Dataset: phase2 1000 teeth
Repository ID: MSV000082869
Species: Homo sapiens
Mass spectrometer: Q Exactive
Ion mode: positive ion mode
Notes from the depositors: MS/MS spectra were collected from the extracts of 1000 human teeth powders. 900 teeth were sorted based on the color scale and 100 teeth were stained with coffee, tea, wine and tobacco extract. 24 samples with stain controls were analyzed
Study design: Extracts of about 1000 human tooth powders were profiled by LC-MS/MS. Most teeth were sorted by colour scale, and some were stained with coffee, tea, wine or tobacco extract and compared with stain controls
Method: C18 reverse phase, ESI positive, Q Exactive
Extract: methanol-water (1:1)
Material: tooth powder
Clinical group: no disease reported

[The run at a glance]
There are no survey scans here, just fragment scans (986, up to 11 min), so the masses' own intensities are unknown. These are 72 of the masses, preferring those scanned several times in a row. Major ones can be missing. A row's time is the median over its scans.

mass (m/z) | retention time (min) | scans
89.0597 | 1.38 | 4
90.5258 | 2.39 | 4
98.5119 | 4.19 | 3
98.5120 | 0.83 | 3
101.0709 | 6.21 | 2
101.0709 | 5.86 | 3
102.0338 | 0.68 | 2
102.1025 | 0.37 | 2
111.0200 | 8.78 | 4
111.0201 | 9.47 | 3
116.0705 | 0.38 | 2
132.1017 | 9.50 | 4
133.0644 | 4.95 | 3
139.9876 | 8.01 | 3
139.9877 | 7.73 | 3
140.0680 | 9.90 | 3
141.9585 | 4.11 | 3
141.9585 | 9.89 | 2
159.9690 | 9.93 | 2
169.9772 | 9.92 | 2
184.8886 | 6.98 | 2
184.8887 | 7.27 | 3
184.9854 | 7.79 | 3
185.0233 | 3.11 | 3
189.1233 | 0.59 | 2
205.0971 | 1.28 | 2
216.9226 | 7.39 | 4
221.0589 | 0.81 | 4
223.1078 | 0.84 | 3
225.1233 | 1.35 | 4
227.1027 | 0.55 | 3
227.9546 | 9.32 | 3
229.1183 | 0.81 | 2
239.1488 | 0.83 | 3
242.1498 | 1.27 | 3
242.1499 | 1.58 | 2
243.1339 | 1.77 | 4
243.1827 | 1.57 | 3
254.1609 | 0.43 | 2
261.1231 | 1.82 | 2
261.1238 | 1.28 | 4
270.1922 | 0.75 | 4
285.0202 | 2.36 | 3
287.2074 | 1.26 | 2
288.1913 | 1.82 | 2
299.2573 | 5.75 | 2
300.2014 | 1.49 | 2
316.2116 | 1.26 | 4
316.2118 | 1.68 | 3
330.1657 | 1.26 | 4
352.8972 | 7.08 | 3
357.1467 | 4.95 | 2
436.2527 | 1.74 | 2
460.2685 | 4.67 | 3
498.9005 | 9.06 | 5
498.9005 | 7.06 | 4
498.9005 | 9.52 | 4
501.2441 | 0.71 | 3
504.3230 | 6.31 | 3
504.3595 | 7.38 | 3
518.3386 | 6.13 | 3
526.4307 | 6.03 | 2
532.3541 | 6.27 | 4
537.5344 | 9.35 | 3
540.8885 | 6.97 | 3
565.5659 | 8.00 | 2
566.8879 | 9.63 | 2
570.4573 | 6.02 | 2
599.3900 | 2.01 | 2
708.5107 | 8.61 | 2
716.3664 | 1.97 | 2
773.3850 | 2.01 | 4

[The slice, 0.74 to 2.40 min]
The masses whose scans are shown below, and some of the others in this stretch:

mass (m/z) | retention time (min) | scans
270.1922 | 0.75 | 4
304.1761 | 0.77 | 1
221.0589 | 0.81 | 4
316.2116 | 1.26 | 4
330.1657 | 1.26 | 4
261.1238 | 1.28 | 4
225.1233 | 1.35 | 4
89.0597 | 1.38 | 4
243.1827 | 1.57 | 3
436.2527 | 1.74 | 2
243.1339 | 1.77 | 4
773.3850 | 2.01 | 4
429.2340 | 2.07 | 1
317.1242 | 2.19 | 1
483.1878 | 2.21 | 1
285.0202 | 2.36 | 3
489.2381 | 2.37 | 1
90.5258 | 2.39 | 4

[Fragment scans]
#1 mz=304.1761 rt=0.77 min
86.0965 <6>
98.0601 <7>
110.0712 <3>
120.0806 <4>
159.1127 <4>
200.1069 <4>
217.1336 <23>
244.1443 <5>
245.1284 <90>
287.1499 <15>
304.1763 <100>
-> [M+H]+ of C15H21N5O2; probably N=C(N)NCCCC1NC(=O)C(Cc2ccccc2)NC1=O or a near isomer. (p = 0.75). Likely class: Carboxylic acids and derivatives.
Annotated peaks: m/z 304.1763 C15H22N5O2+ precursor; m/z 287.1499 C15H19N4O2+; m/z 245.1284 C14H17N2O2+; m/z 244.1443 C14H18N3O+; m/z 217.1336 C13H17N2O+; m/z 200.1069 C13H14NO+; m/z 159.1127 C7H15N2O2+; m/z 120.0806 C8H10N+; m/z 98.0601 C5H8NO+; m/z 86.0965 C5H12N+

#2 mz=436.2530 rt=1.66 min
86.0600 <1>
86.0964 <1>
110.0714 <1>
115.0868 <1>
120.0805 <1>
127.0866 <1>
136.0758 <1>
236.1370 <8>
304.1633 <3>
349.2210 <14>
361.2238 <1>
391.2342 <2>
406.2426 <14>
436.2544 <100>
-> Best ion formula, uncertain: C19H35N5NaO5+. (p = 0.75).
Annotated peaks: m/z 436.2544 C19H35N5NaO5+ precursor; m/z 406.2426 C18H33N5NaO4+; m/z 361.2238 C19H29N4O3+; m/z 349.2210 C16H30N4NaO3+; m/z 304.1633 C14H23N3NaO3+; m/z 236.1370 C10H19N3NaO2+; m/z 136.0758 C8H10NO+; m/z 127.0866 C6H11N2O+; m/z 120.0805 C8H10N+; m/z 115.0868 C5H11N2O+; m/z 110.0714 C5H8N3+; m/z 86.0964 C5H12N+; m/z 86.0600 C4H8NO+

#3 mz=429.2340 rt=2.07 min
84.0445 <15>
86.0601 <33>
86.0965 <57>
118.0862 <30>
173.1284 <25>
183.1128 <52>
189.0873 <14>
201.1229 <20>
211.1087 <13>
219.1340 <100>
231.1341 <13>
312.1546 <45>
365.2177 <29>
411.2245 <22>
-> Ion C19H33N4O7+, likely [M+H]+ of C19H32N4O7; structure open. (p = 0.88). Likely class: Polypeptides.
Chance of each structure for C19H32N4O7 [M+H]+: CC(C)C(NC(=O)C(NC(=O)C(NC(=O)C1CCC(=O)N1)C(C)C)C(C)O)C(=O)O (in silico) 0.20; none of these 0.80
Annotated peaks: m/z 411.2245 C19H31N4O6+; m/z 365.2177 C18H29N4O4+; m/z 312.1546 C14H22N3O5+; m/z 231.1341 C10H19N2O4+; m/z 219.1340 C9H19N2O4+; m/z 211.1087 C10H15N2O3+; m/z 201.1229 C9H17N2O3+; m/z 189.0873 C7H13N2O4+; m/z 183.1128 C9H15N2O2+; m/z 173.1284 C8H17N2O2+; m/z 118.0862 C5H12NO2+; m/z 86.0965 C5H12N+; m/z 86.0601 C4H8NO+; m/z 84.0445 C4H6NO+

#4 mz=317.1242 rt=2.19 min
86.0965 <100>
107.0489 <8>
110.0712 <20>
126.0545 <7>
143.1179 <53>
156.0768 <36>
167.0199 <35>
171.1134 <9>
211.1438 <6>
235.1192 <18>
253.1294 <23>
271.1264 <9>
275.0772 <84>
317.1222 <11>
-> Mass differences fit C3H6 to 275.0772. Small ions: 156.0768 C6H10N3O2+, 143.1179 C7H15N2O+, 110.0712 C5H8N3+, 86.0965 C5H12N+. Candidate ion formulas, none certain: C15H17N4O4+, score 0.48.

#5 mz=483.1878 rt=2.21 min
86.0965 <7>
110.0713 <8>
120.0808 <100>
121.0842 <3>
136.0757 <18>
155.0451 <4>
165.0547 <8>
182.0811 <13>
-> Small ions: 136.0757 C8H10NO+, 120.0808 C8H10N+, 110.0713 C5H8N3+, 86.0965 C5H12N+.

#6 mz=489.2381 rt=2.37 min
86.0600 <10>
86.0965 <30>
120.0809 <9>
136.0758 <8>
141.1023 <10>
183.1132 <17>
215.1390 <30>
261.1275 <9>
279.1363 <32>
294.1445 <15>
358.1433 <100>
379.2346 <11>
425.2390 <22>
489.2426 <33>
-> Best ion formula, uncertain: C21H37N4O7S+. (p = 0.57).
Annotated peaks: m/z 489.2426 C21H37N4O7S+ precursor; m/z 425.2390 C20H33N4O6+; m/z 379.2346 C19H31N4O4+; m/z 358.1433 C15H24N3O5S+; m/z 294.1445 C14H20N3O4+; m/z 279.1363 C11H23N2O4S+; m/z 215.1390 C10H19N2O3+; m/z 183.1132 C9H15N2O2+; m/z 141.1023 C7H13N2O+; m/z 136.0758 C8H10NO+; m/z 120.0809 C8H10N+; m/z 86.0965 C5H12N+; m/z 86.0600 C4H8NO+

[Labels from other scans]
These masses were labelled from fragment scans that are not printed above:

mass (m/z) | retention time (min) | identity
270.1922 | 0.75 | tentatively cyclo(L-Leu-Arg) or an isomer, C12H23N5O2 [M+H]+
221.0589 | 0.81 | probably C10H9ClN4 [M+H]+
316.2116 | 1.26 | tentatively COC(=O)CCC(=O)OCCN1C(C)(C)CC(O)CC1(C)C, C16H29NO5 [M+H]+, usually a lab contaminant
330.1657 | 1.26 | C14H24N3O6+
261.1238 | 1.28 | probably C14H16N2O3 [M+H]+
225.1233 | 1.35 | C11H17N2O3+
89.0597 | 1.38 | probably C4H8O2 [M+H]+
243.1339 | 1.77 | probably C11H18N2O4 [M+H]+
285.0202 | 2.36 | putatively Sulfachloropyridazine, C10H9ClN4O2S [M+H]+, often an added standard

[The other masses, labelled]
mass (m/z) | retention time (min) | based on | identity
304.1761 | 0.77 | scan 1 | likely N=C(N)NCCCC1NC(=O)C(Cc2ccccc2)NC1=O or an isomer, C15H21N5O2 [M+H]+
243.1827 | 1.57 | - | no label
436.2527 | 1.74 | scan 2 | tentatively C19H35N5NaO5+
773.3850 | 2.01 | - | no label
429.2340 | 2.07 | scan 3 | probably C19H32N4O7 [M+H]+
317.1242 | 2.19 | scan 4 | no label
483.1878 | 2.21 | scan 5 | no label
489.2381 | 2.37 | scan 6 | tentatively C21H37N4O7S+
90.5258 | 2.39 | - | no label